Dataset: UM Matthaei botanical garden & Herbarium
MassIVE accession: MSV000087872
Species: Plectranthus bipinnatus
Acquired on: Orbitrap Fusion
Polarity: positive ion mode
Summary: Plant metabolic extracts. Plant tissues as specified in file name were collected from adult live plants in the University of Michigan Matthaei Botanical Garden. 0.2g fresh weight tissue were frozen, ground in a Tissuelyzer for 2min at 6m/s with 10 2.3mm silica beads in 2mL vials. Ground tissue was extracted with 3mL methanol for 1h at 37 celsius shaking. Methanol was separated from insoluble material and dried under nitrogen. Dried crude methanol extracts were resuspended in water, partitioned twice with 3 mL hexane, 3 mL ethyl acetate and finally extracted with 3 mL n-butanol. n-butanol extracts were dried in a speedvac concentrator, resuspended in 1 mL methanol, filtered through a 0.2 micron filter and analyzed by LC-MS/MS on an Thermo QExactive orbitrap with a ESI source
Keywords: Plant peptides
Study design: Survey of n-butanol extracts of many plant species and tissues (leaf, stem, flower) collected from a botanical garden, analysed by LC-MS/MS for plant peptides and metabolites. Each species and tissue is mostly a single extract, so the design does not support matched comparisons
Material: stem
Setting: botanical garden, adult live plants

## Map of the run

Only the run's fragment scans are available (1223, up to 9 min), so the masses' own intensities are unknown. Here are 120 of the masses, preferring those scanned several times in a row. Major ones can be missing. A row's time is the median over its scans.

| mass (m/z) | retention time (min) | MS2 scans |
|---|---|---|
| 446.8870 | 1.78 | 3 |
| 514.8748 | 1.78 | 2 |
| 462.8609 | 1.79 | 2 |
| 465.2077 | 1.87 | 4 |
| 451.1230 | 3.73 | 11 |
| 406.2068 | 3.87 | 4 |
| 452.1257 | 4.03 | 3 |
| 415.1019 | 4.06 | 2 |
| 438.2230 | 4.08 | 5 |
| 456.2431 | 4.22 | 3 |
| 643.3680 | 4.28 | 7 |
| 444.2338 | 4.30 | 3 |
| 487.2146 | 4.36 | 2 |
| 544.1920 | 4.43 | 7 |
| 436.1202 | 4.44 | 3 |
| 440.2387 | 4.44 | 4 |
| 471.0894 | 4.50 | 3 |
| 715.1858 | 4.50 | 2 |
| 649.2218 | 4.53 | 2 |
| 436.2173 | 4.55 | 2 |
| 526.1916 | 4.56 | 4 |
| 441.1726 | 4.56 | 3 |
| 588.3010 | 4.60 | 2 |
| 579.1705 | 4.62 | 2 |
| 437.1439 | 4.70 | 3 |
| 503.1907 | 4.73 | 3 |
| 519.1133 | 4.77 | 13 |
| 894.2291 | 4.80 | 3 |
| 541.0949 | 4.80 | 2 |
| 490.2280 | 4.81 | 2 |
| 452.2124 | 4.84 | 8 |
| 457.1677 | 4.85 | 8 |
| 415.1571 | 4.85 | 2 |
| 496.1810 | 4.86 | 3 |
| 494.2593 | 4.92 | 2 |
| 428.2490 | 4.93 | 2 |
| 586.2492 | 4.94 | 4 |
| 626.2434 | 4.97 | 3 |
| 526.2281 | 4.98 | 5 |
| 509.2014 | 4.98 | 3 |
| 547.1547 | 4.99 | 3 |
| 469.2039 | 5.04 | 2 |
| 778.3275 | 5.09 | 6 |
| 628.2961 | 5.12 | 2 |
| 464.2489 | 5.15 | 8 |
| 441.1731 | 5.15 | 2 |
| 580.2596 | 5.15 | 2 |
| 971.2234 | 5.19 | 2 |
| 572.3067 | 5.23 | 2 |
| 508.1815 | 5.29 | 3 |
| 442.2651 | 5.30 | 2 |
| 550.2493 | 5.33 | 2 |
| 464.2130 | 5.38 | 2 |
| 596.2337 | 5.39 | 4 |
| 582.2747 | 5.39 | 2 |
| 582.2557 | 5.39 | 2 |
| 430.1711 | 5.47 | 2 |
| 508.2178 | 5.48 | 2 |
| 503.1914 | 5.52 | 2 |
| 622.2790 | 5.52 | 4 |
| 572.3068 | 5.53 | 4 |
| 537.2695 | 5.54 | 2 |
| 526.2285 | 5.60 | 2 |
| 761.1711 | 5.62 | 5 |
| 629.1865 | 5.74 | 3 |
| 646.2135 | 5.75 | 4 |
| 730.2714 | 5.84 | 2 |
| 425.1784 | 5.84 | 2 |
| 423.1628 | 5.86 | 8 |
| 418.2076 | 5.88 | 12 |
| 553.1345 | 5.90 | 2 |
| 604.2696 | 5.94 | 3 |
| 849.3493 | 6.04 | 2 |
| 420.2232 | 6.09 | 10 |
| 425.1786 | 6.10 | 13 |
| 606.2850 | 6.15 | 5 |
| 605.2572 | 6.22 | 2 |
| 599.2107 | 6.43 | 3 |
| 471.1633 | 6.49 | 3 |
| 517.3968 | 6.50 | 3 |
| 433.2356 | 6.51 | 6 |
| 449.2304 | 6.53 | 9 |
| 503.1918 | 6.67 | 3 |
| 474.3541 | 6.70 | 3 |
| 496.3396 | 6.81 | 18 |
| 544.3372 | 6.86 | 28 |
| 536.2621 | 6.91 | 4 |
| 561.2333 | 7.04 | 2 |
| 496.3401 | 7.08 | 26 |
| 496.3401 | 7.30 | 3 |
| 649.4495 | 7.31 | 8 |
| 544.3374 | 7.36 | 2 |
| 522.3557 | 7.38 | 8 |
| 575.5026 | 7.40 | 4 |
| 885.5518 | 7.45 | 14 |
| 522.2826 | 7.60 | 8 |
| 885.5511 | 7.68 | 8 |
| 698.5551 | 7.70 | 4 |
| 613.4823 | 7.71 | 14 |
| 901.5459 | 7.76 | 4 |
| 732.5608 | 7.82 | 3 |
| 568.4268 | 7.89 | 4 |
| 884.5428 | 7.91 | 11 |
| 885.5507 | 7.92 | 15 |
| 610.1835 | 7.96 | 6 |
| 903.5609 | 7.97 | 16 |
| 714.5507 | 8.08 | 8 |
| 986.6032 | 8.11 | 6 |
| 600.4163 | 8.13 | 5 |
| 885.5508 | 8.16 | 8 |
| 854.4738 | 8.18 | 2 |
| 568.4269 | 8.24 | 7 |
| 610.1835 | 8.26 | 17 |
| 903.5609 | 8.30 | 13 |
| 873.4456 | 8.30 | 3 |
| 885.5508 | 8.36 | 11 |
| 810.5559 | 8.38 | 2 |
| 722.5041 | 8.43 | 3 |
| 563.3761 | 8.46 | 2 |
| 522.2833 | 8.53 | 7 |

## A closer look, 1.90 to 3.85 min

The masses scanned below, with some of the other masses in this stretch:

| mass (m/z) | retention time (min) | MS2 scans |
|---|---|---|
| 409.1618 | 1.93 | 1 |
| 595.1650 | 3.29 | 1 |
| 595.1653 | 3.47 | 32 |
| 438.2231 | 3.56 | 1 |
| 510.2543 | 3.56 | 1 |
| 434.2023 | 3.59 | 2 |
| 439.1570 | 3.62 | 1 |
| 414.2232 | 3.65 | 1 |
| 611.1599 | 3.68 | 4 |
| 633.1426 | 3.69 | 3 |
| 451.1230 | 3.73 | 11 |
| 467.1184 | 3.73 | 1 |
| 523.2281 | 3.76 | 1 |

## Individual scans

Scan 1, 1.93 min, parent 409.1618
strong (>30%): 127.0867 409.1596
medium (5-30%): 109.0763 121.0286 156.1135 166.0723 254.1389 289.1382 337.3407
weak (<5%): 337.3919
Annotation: By mass alone: 166.0723 C6H8N5O+, 156.1135 C7H14N3O+, 127.0867 C6H11N2O+, 109.0763 C6H9N2+. No confident formula. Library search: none.

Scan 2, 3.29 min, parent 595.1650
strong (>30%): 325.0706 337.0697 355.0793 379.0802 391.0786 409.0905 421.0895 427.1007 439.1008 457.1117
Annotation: [M+H]+, C27H30O15, O=c1cc(-c2ccc(O)cc2)oc2c(C3OC(CO)C(O)C(O)C3O)c(O)c(C3OC(CO)C(O)C(O)C3O)c(O)c12, Vicenin 2 [level 2]. Belongs to Phenylpropanoids and polyketides > Flavonoids.
Annotated peaks:
- 325.0706 = C18H13O6+
- 337.0697 = C19H13O6+
- 427.1007 = C22H19O9+
- 457.1117 = C23H21O10+

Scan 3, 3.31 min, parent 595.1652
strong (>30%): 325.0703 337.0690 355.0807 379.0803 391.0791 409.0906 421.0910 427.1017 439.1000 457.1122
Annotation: Putatively Vicenin 2 (C27H30O15, [M+H]+): O=c1cc(-c2ccc(O)cc2)oc2c(C3OC(CO)C(O)C(O)C3O)c(O)c(C3OC(CO)C(O)C(O)C3O)c(O)c12. (Phenylpropanoids and polyketides > Flavonoids).
Annotated peaks:
- 325.0703 = C18H13O6+
- 355.0807 = C19H15O7+
- 427.1017 = C22H19O9+
- 457.1122 = C23H21O10+

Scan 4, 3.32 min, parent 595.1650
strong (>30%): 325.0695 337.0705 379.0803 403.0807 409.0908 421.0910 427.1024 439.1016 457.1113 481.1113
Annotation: C27H30O15, seen as [M+H]+. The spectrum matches Vicenin 2, O=c1cc(-c2ccc(O)cc2)oc2c(C3OC(CO)C(O)C(O)C3O)c(O)c(C3OC(CO)C(O)C(O)C3O)c(O)c12 (MSI level 2). (Flavonoids).
Annotated peaks:
- 325.0695 = C18H13O6+
- 337.0705 = C19H13O6+
- 427.1024 = C22H19O9+
- 457.1113 = C23H21O10+
- 481.1113 = C25H21O10+

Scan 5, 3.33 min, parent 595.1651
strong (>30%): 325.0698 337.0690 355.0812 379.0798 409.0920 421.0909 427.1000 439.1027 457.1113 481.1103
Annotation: [M+H]+ of Vicenin 2 (C27H30O15); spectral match. O=c1cc(-c2ccc(O)cc2)oc2c(C3OC(CO)C(O)C(O)C3O)c(O)c(C3OC(CO)C(O)C(O)C3O)c(O)c12. Belongs to Flavonoids.
Annotated peaks:
- 325.0698 = C18H13O6+
- 355.0812 = C19H15O7+
- 457.1113 = C23H21O10+

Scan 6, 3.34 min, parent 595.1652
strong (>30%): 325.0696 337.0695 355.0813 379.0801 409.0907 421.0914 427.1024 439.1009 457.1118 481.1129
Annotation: C27H30O15, seen as [M+H]+. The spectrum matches Vicenin 2, O=c1cc(-c2ccc(O)cc2)oc2c(C3OC(CO)C(O)C(O)C3O)c(O)c(C3OC(CO)C(O)C(O)C3O)c(O)c12 (MSI level 2). Belongs to Phenylpropanoids and polyketides > Flavonoids.
Annotated peaks:
- 325.0696 = C18H13O6+
- 337.0695 = C19H13O6+
- 355.0813 = C19H15O7+
- 427.1024 = C22H19O9+
- 457.1118 = C23H21O10+
- 481.1129 = C25H21O10+

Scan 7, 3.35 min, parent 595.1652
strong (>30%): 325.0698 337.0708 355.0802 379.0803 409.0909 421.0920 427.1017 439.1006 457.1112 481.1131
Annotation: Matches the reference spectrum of Vicenin 2. Formula C27H30O15, ion [M+H]+, structure O=c1cc(-c2ccc(O)cc2)oc2c(C3OC(CO)C(O)C(O)C3O)c(O)c(C3OC(CO)C(O)C(O)C3O)c(O)c12. Stereochemistry is not determined. Belongs to Flavonoids.
Annotated peaks:
- 325.0698 = C18H13O6+
- 337.0708 = C19H13O6+
- 355.0802 = C19H15O7+
- 427.1017 = C22H19O9+
- 457.1112 = C23H21O10+
- 481.1131 = C25H21O10+

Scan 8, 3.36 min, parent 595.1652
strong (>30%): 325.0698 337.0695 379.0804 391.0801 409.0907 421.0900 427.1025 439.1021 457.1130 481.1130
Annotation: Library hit: Vicenin 2; C27H30O15; [M+H]+; O=c1cc(-c2ccc(O)cc2)oc2c(C3OC(CO)C(O)C(O)C3O)c(O)c(C3OC(CO)C(O)C(O)C3O)c(O)c12. No standard was run, so an isomer is possible. Compound class: Phenylpropanoids and polyketides / Flavonoids.
Annotated peaks:
- 325.0698 = C18H13O6+
- 337.0695 = C19H13O6+
- 427.1025 = C22H19O9+
- 457.1130 = C23H21O10+
- 481.1130 = C25H21O10+

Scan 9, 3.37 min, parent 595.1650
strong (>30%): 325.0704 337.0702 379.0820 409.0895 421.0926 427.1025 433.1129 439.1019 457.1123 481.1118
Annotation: Putatively Vicenin 2 (C27H30O15, [M+H]+): c12oc(-c3ccc(O)cc3)cc(=O)c1c(O)c(C1OC(CO)C(O)C(O)C1O)c(O)c2C1OC(CO)C(O)C(O)C1O. Class: Phenylpropanoids and polyketides / Flavonoids.
Annotated peaks:
- 325.0704 = C18H13O6+
- 337.0702 = C19H13O6+
- 427.1025 = C22H19O9+
- 457.1123 = C23H21O10+
- 481.1118 = C25H21O10+

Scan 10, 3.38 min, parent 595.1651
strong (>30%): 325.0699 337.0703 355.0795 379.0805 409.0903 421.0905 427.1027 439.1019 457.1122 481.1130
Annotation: Level 2: Vicenin 2 | C27H30O15 | [M+H]+ | O=c1cc(-c2ccc(O)cc2)oc2c(C3OC(CO)C(O)C(O)C3O)c(O)c(C3OC(CO)C(O)C(O)C3O)c(O)c12. Belongs to Flavonoids.
Annotated peaks:
- 325.0699 = C18H13O6+
- 337.0703 = C19H13O6+
- 427.1027 = C22H19O9+
- 457.1122 = C23H21O10+
- 481.1130 = C25H21O10+

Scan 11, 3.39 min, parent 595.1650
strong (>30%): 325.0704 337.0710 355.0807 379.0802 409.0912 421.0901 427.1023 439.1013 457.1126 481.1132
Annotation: Putatively Vicenin 2 (C27H30O15, [M+H]+): O=c1cc(-c2ccc(O)cc2)oc2c(C3OC(CO)C(O)C(O)C3O)c(O)c(C3OC(CO)C(O)C(O)C3O)c(O)c12 Regioisomers cannot be ruled out by MS2. Class: Phenylpropanoids and polyketides > Flavonoids.
Annotated peaks:
- 325.0704 = C18H13O6+
- 337.0710 = C19H13O6+
- 355.0807 = C19H15O7+
- 427.1023 = C22H19O9+
- 457.1126 = C23H21O10+
- 481.1132 = C25H21O10+

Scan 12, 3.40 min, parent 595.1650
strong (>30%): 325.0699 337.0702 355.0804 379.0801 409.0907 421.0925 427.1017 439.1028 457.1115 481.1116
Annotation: Neutral formula C27H30O15 ([M+H]+); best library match Vicenin 2, SMILES O=c1cc(-c2ccc(O)cc2)oc2c(C3OC(CO)C(O)C(O)C3O)c(O)c(C3OC(CO)C(O)C(O)C3O)c(O)c12. Belongs to Phenylpropanoids and polyketides > Flavonoids.
Annotated peaks:
- 325.0699 = C18H13O6+
- 337.0702 = C19H13O6+
- 355.0804 = C19H15O7+
- 427.1017 = C22H19O9+
- 457.1115 = C23H21O10+
- 481.1116 = C25H21O10+

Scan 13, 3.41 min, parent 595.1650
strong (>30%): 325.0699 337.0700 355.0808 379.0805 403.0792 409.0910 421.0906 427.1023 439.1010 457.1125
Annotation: [M+H]+, C27H30O15, O=c1cc(-c2ccc(O)cc2)oc2c(C3OC(CO)C(O)C(O)C3O)c(O)c(C3OC(CO)C(O)C(O)C3O)c(O)c12, Vicenin 2 [level 2] No standard was run, so an isomer is possible. Class: Phenylpropanoids and polyketides > Flavonoids.
Annotated peaks:
- 325.0699 = C18H13O6+
- 337.0700 = C19H13O6+
- 355.0808 = C19H15O7+
- 427.1023 = C22H19O9+
- 457.1125 = C23H21O10+

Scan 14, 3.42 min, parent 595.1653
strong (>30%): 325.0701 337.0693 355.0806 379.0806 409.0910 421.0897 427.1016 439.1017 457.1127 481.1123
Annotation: [M+H]+, C27H30O15, O=c1cc(-c2ccc(O)cc2)oc2c(C3OC(CO)C(O)C(O)C3O)c(O)c(C3OC(CO)C(O)C(O)C3O)c(O)c12, Vicenin 2 [level 2]. Compound class: Phenylpropanoids and polyketides > Flavonoids.
Annotated peaks:
- 325.0701 = C18H13O6+
- 355.0806 = C19H15O7+
- 427.1016 = C22H19O9+
- 457.1127 = C23H21O10+
- 481.1123 = C25H21O10+

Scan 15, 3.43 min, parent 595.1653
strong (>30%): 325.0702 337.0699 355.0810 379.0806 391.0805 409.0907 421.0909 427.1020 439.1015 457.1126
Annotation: Putatively Vicenin 2 (C27H30O15, [M+H]+): C1(c2c(O)c(C3OC(CO)C(O)C(O)C3O)c3oc(-c4ccc(O)cc4)cc(=O)c3c2O)OC(CO)C(O)C(O)C1O. Belongs to Phenylpropanoids and polyketides > Flavonoids.
Annotated peaks:
- 325.0702 = C18H13O6+
- 337.0699 = C19H13O6+
- 355.0810 = C19H15O7+
- 427.1020 = C22H19O9+
- 457.1126 = C23H21O10+

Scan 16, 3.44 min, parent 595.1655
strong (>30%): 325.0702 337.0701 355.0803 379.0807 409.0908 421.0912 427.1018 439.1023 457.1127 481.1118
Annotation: Neutral formula C27H30O15 ([M+H]+); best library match Vicenin 2, SMILES O=c1cc(-c2ccc(O)cc2)oc2c(C3OC(CO)C(O)C(O)C3O)c(O)c(C3OC(CO)C(O)C(O)C3O)c(O)c12. Belongs to Phenylpropanoids and polyketides / Flavonoids.
Annotated peaks:
- 325.0702 = C18H13O6+
- 337.0701 = C19H13O6+
- 355.0803 = C19H15O7+
- 427.1018 = C22H19O9+
- 457.1127 = C23H21O10+
- 481.1118 = C25H21O10+

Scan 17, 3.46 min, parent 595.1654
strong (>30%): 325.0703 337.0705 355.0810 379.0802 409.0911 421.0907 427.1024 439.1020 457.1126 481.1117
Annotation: [M+H]+, C27H30O15, O=c1cc(-c2ccc(O)cc2)oc2c(C3OC(CO)C(O)C(O)C3O)c(O)c(C3OC(CO)C(O)C(O)C3O)c(O)c12, Vicenin 2 [level 2]. Belongs to Phenylpropanoids and polyketides / Flavonoids.
Annotated peaks:
- 325.0703 = C18H13O6+
- 337.0705 = C19H13O6+
- 355.0810 = C19H15O7+
- 427.1024 = C22H19O9+
- 457.1126 = C23H21O10+
- 481.1117 = C25H21O10+

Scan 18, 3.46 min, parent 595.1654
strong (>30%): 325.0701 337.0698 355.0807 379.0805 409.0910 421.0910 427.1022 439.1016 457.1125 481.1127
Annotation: [M+H]+, C27H30O15, Oc1c(C2OC(CO)C(O)C(O)C2O)c(O)c2c(=O)cc(-c3ccc(O)cc3)oc2c1C1OC(CO)C(O)C(O)C1O, Vicenin 2 [level 2]. Compound class: Flavonoids.
Annotated peaks:
- 325.0701 = C18H13O6+
- 337.0698 = C19H13O6+
- 355.0807 = C19H15O7+
- 427.1022 = C22H19O9+
- 457.1125 = C23H21O10+
- 481.1127 = C25H21O10+

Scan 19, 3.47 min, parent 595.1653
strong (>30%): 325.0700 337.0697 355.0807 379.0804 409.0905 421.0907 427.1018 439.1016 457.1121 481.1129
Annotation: Putatively Vicenin 2 (C27H30O15, [M+H]+): O=c1cc(-c2ccc(O)cc2)oc2c(C3OC(CO)C(O)C(O)C3O)c(O)c(C3OC(CO)C(O)C(O)C3O)c(O)c12. Belongs to Phenylpropanoids and polyketides / Flavonoids.
Annotated peaks:
- 325.0700 = C18H13O6+
- 337.0697 = C19H13O6+
- 355.0807 = C19H15O7+
- 427.1018 = C22H19O9+
- 457.1121 = C23H21O10+
- 481.1129 = C25H21O10+

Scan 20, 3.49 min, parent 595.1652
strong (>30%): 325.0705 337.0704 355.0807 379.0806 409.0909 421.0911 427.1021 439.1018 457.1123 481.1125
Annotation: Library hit: Vicenin 2; C27H30O15; [M+H]+; O=c1cc(-c2ccc(O)cc2)oc2c(C3OC(CO)C(O)C(O)C3O)c(O)c(C3OC(CO)C(O)C(O)C3O)c(O)c12. Belongs to Phenylpropanoids and polyketides / Flavonoids.
Annotated peaks:
- 325.0705 = C18H13O6+
- 337.0704 = C19H13O6+
- 355.0807 = C19H15O7+
- 427.1021 = C22H19O9+
- 457.1123 = C23H21O10+
- 481.1125 = C25H21O10+

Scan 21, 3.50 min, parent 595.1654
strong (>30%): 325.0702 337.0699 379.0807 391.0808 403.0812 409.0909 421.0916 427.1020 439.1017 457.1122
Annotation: Putatively Vicenin 2 (C27H30O15, [M+H]+): OCC1OC(c2c(O)c(C3OC(CO)C(O)C(O)C3O)c(O)c3c(=O)cc(-c4ccc(O)cc4)oc23)C(O)C(O)C1O Regioisomers cannot be ruled out by MS2. Class: Phenylpropanoids and polyketides > Flavonoids.
Annotated peaks:
- 325.0702 = C18H13O6+
- 337.0699 = C19H13O6+
- 427.1020 = C22H19O9+
- 457.1122 = C23H21O10+

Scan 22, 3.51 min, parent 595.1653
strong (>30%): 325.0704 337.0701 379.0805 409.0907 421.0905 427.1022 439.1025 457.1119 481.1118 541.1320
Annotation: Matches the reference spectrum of Vicenin 2. Formula C27H30O15, ion [M+H]+, structure O=c1cc(-c2ccc(O)cc2)oc2c(C3OC(CO)C(O)C(O)C3O)c(O)c(C3OC(CO)C(O)C(O)C3O)c(O)c12. A positional isomer or stereoisomer could give the same spectrum. Belongs to Flavonoids.
Annotated peaks:
- 325.0704 = C18H13O6+
- 337.0701 = C19H13O6+
- 427.1022 = C22H19O9+
- 457.1119 = C23H21O10+
- 481.1118 = C25H21O10+
- 541.1320 = C27H25O12+ (loss of 3 H2O)

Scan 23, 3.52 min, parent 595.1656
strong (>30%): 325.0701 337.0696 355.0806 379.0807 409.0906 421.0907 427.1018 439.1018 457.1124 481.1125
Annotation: C27H30O15, seen as [M+H]+. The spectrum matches Vicenin 2, O=c1cc(-c2ccc(O)cc2)oc2c(C3OC(CO)C(O)C(O)C3O)c(O)c(C3OC(CO)C(O)C(O)C3O)c(O)c12 (MSI level 2). Class: Phenylpropanoids and polyketides / Flavonoids.
Annotated peaks:
- 325.0701 = C18H13O6+
- 337.0696 = C19H13O6+
- 355.0806 = C19H15O7+
- 427.1018 = C22H19O9+
- 457.1124 = C23H21O10+
- 481.1125 = C25H21O10+

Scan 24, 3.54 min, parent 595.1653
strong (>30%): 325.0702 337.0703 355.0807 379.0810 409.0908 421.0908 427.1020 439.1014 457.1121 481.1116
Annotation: Vicenin 2, C27H30O15, [M+H]+, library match (level 2). SMILES C1(O)C(CO)OC(c2c(O)c(C3OC(CO)C(O)C(O)C3O)c3oc(-c4ccc(O)cc4)cc(=O)c3c2O)C(O)C1O. (Phenylpropanoids and polyketides > Flavonoids).
Annotated peaks:
- 325.0702 = C18H13O6+
- 337.0703 = C19H13O6+
- 355.0807 = C19H15O7+
- 427.1020 = C22H19O9+
- 457.1121 = C23H21O10+
- 481.1116 = C25H21O10+

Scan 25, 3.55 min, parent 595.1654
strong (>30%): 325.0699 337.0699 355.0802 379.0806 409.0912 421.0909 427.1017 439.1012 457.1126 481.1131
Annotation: Level 2: Vicenin 2 | C27H30O15 | [M+H]+ | O=c1cc(-c2ccc(O)cc2)oc2c(C3OC(CO)C(O)C(O)C3O)c(O)c(C3OC(CO)C(O)C(O)C3O)c(O)c12. Compound class: Flavonoids.
Annotated peaks:
- 325.0699 = C18H13O6+
- 337.0699 = C19H13O6+
- 355.0802 = C19H15O7+
- 427.1017 = C22H19O9+
- 457.1126 = C23H21O10+
- 481.1131 = C25H21O10+

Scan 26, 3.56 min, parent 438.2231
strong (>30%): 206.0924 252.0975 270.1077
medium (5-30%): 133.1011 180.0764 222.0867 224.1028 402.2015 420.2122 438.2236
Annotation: Ion formula probably C21H32N3O7+. Estimated probability 0.51.
Annotated peaks:
- 133.1011 = C10H13+
- 180.0764 = C8H10N3O2+
- 206.0924 = C10H12N3O2+
- 222.0867 = C10H12N3O3+
- 224.1028 = C10H14N3O3+
- 252.0975 = C11H14N3O4+
- 270.1077 = C11H16N3O5+
- 402.2015 = C21H28N3O5+ (loss of 2 H2O)
- 420.2122 = C21H30N3O6+ (loss of H2O)
- 438.2236 = C21H32N3O7+ precursor

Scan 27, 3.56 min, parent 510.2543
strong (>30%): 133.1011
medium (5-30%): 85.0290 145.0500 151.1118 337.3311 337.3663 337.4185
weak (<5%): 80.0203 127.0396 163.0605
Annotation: Likely formula C22H36O12 ([M+NH4]+, ion C22H40NO12+). Estimated probability 0.77.
Annotated peaks:
- 85.0290 = C4H5O2+
- 127.0396 = C6H7O3+
- 133.1011 = C10H13+
- 145.0500 = C6H9O4+
- 151.1118 = C10H15O+
- 163.0605 = C6H11O5+

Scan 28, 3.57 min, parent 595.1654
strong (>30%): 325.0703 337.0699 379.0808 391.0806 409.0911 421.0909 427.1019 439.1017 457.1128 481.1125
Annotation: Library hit: Vicenin 2; C27H30O15; [M+H]+; O=c1cc(-c2ccc(O)cc2)oc2c(C3OC(CO)C(O)C(O)C3O)c(O)c(C3OC(CO)C(O)C(O)C3O)c(O)c12. Class: Phenylpropanoids and polyketides / Flavonoids.
Annotated peaks:
- 325.0703 = C18H13O6+
- 337.0699 = C19H13O6+
- 427.1019 = C22H19O9+
- 457.1128 = C23H21O10+
- 481.1125 = C25H21O10+

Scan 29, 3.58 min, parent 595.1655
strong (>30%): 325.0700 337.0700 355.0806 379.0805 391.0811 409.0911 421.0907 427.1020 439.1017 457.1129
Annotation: [M+H]+, C27H30O15, O=c1cc(-c2ccc(O)cc2)oc2c(C3OC(CO)C(O)C(O)C3O)c(O)c(C3OC(CO)C(O)C(O)C3O)c(O)c12, Vicenin 2 [level 2]. Class: Phenylpropanoids and polyketides > Flavonoids.
Annotated peaks:
- 325.0700 = C18H13O6+
- 337.0700 = C19H13O6+
- 355.0806 = C19H15O7+
- 427.1020 = C22H19O9+
- 457.1129 = C23H21O10+

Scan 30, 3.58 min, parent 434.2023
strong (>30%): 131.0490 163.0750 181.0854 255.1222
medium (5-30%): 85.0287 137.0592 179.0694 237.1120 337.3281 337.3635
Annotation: Tentatively COc1cc(C=CCO)ccc1OC(CO)COC1OC(CO)C(O)C(O)C1O or a related isomer (C19H28O10, [M+NH4]+). Estimated probability 0.52.
Candidates for C19H28O10 [M+NH4]+, with the chance of each:
- COc1cc(C=CCO)ccc1OC(CO)COC1OC(CO)C(O)C(O)C1O (0.28)
- COc1cc(C=CCOC(CO)COC2OC(CO)C(O)C(O)C2O)ccc1O (0.13)
- none of these (0.59)
Annotated peaks:
- 85.0287 = C4H5O2+
- 131.0490 = C9H7O+
- 137.0592 = C8H9O2+
- 163.0750 = C10H11O2+
- 179.0694 = C10H11O3+
- 181.0854 = C10H13O3+
- 237.1120 = C13H17O4+
- 255.1222 = C13H19O5+

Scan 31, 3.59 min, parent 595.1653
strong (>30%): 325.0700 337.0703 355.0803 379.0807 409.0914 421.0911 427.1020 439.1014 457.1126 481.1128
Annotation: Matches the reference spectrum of Vicenin 2. Formula C27H30O15, ion [M+H]+, structure O=c1cc(-c2ccc(O)cc2)oc2c(C3OC(CO)C(O)C(O)C3O)c(O)c(C3OC(CO)C(O)C(O)C3O)c(O)c12. Belongs to Phenylpropanoids and polyketides / Flavonoids.
Annotated peaks:
- 325.0700 = C18H13O6+
- 337.0703 = C19H13O6+
- 355.0803 = C19H15O7+
- 427.1020 = C22H19O9+
- 457.1126 = C23H21O10+
- 481.1128 = C25H21O10+

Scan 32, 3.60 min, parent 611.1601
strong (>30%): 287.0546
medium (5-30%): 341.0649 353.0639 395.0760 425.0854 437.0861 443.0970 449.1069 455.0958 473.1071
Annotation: Ion formula C27H31O16+; adduct and structure open. Estimated probability 1.00.
Annotated peaks:
- 287.0546 = C15H11O6+
- 341.0649 = C18H13O7+
- 443.0970 = C22H19O10+
- 449.1069 = C21H21O11+
- 473.1071 = C23H21O11+

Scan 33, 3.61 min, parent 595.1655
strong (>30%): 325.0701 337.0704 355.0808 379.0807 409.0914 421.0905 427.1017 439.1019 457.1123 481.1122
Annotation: C27H30O15, seen as [M+H]+. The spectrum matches Vicenin 2, O=c1cc(-c2ccc(O)cc2)oc2c(C3OC(CO)C(O)C(O)C3O)c(O)c(C3OC(CO)C(O)C(O)C3O)c(O)c12 (MSI level 2). Belongs to Phenylpropanoids and polyketides > Flavonoids.
Annotated peaks:
- 325.0701 = C18H13O6+
- 337.0704 = C19H13O6+
- 355.0808 = C19H15O7+
- 427.1017 = C22H19O9+
- 457.1123 = C23H21O10+
- 481.1122 = C25H21O10+

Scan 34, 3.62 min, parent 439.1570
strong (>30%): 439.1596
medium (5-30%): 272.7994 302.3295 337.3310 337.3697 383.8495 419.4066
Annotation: Appears at about the same time as scan 30, and together they fit one molecule, C19H28O10, as [M+NH4]+ there and [M+Na]+ here. The ion is then C19H28NaO10+.

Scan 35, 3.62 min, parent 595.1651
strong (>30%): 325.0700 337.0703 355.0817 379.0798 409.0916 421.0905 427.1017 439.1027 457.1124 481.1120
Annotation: Level 2: Vicenin 2 | C27H30O15 | [M+H]+ | O=c1cc(-c2ccc(O)cc2)oc2c(C3OC(CO)C(O)C(O)C3O)c(O)c(C3OC(CO)C(O)C(O)C3O)c(O)c12 Stereochemistry is not determined. Class: Flavonoids.
Annotated peaks:
- 325.0700 = C18H13O6+
- 337.0703 = C19H13O6+
- 355.0817 = C19H15O7+
- 427.1017 = C22H19O9+
- 457.1124 = C23H21O10+
- 481.1120 = C25H21O10+

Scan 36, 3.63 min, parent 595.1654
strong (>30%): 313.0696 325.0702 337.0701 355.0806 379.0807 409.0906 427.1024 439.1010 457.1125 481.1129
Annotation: [M+H]+, C27H30O15, O=c1cc(-c2ccc(O)cc2)oc2c(C3OC(CO)C(O)C(O)C3O)c(O)c(C3OC(CO)C(O)C(O)C3O)c(O)c12, Vicenin 2 [level 2] Regioisomers cannot be ruled out by MS2. Compound class: Phenylpropanoids and polyketides > Flavonoids.
Annotated peaks:
- 313.0696 = C17H13O6+
- 325.0702 = C18H13O6+
- 337.0701 = C19H13O6+
- 355.0806 = C19H15O7+
- 427.1024 = C22H19O9+
- 457.1125 = C23H21O10+
- 481.1129 = C25H21O10+

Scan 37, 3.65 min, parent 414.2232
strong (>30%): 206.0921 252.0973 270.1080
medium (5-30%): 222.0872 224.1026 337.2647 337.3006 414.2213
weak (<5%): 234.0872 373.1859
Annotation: Ranked ion formulas (unconfirmed): C19H32N3O7+, score 0.75. The first would be C19H31N3O7 as [M+H]+. If C19H32N3O7+: fragment formulas: 270.1080 C11H16N3O5+, 252.0973 C11H14N3O4+, 224.1026 C10H14N3O3+, 222.0872 C10H12N3O3+, 206.0921 C10H12N3O2+. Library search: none.

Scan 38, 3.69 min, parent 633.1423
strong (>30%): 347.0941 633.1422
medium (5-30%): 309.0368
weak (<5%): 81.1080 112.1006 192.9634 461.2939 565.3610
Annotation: Ion formula C27H30NaO16+; adduct and structure open. Estimated probability 0.97.
Candidates for C27H30O16 [M+Na]+, with the chance of each:
- O=c1cc(-c2ccc(O)cc2)oc2c(OC3OC(CO)C(O)C(O)C3OC3OC(CO)C(O)C(O)C3O)c(O)cc(O)c12 (0.11)
- CC1OC(Oc2c(-c3ccc(O)cc3)oc3cc(O)cc(O)c3c2=O)(OC2OC(CO)C(O)C(O)C2O)C(O)C(O)C1O (0.07)
- O=c1cc(-c2ccc(O)cc2)oc2cc(O)c(OC3OC(COC4OC(CO)C(O)C(O)C4O)C(O)C(O)C3O)c(O)c12 (0.04)
- O=c1c(-c2ccc(O)cc2O)coc2cc(OC3OC(COC4OC(CO)C(O)C(O)C4O)C(O)C(O)C3O)cc(O)c12 (0.04)
- O=c1c(-c2cccc(OC3OC(COC4OC(CO)C(O)C(O)C4O)C(O)C(O)C3O)c2)coc2cc(O)c(O)c(O)c12 (0.03)
- none of these (0.71)
Annotated peaks:
- 309.0368 = C15H10NaO6+
- 347.0941 = C12H20NaO10+
- 633.1422 = C27H30NaO16+ precursor

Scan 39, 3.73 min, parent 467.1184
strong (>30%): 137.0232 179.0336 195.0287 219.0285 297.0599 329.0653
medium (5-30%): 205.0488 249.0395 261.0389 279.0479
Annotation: Likely formula C21H22O12 ([M+H]+, ion C21H23O12+). Estimated probability 0.99.
Annotated peaks:
- 137.0232 = C7H5O3+
- 179.0336 = C9H7O4+
- 195.0287 = C9H7O5+
- 205.0488 = C11H9O4+
- 219.0285 = C11H7O5+
- 249.0395 = C12H9O6+
- 261.0389 = C13H9O6+
- 297.0599 = C13H13O8+
- 329.0653 = C17H13O7+

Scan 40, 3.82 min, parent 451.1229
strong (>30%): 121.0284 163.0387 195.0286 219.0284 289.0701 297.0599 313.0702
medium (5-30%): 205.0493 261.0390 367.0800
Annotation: [M+H]+ of C21H22O11; best candidate, uncertain: 6C-glucosyl-2-hydroxynaringenin, O=C(CC(=O)c1c(O)cc(O)c(C2OC(CO)C(O)C(O)C2O)c1O)c1ccc(O)cc1. Estimated probability 0.55.
Candidates for C21H22O11 [M+H]+, with the chance of each:
- 6C-glucosyl-2-hydroxynaringenin, O=C(CC(=O)c1c(O)cc(O)c(C2OC(CO)C(O)C(O)C2O)c1O)c1ccc(O)cc1 (0.55)
- O=C1CC(O)(c2ccc(O)cc2)Oc2c1c(O)cc(O)c2C1OC(CO)C(O)C(O)C1O (0.05)
- none of these (0.40)
Annotated peaks:
- 121.0284 = C7H5O2+
- 163.0387 = C9H7O3+
- 195.0286 = C9H7O5+
- 205.0493 = C11H9O4+
- 219.0284 = C11H7O5+
- 261.0390 = C13H9O6+
- 289.0701 = C15H13O6+
- 297.0599 = C13H13O8+
- 313.0702 = C17H13O6+
- 367.0800 = C20H15O7+

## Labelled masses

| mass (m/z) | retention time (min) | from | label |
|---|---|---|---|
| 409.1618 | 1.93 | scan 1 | not assigned |
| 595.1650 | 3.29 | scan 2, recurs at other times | putatively Vicenin 2, C27H30O15 [M+H]+ (perhaps background, or a peak's tail) |
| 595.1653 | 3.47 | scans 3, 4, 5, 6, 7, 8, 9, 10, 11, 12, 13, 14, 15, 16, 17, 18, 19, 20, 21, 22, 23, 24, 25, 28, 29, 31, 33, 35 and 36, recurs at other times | putatively Vicenin 2, C27H30O15 [M+H]+ (perhaps background, or a peak's tail) |
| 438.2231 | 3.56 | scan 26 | tentatively C21H32N3O7+ |
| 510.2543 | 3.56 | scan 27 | probably C22H36O12 [M+NH4]+ |
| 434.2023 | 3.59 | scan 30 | tentatively COc1cc(C=CCO)ccc1OC(CO)COC1OC(CO)C(O)C(O)C1O or an isomer, C19H28O10 [M+NH4]+ |
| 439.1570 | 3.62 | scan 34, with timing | probably [M+Na]+ of the molecule that gives 434.2023 (tentatively COc1cc(C=CCO)ccc1OC(CO)COC1OC(CO)C(O)C(O)C1O or an isomer) |
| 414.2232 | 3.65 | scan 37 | not assigned |
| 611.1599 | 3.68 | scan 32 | C27H31O16+ |
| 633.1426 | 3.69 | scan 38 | C27H30NaO16+ |
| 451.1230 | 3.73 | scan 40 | tentatively 6C-glucosyl-2-hydroxynaringenin, C21H22O11 [M+H]+ |
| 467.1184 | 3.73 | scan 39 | probably C21H22O12 [M+H]+ |
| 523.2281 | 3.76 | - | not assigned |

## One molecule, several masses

- At 3.59 min, 2 masses probably come from one molecule, tentatively COc1cc(C=CCO)ccc1OC(CO)COC1OC(CO)C(O)C(O)C1O or an isomer (C19H28O10): 434.2023 [M+NH4]+ and 439.1570 [M+Na]+.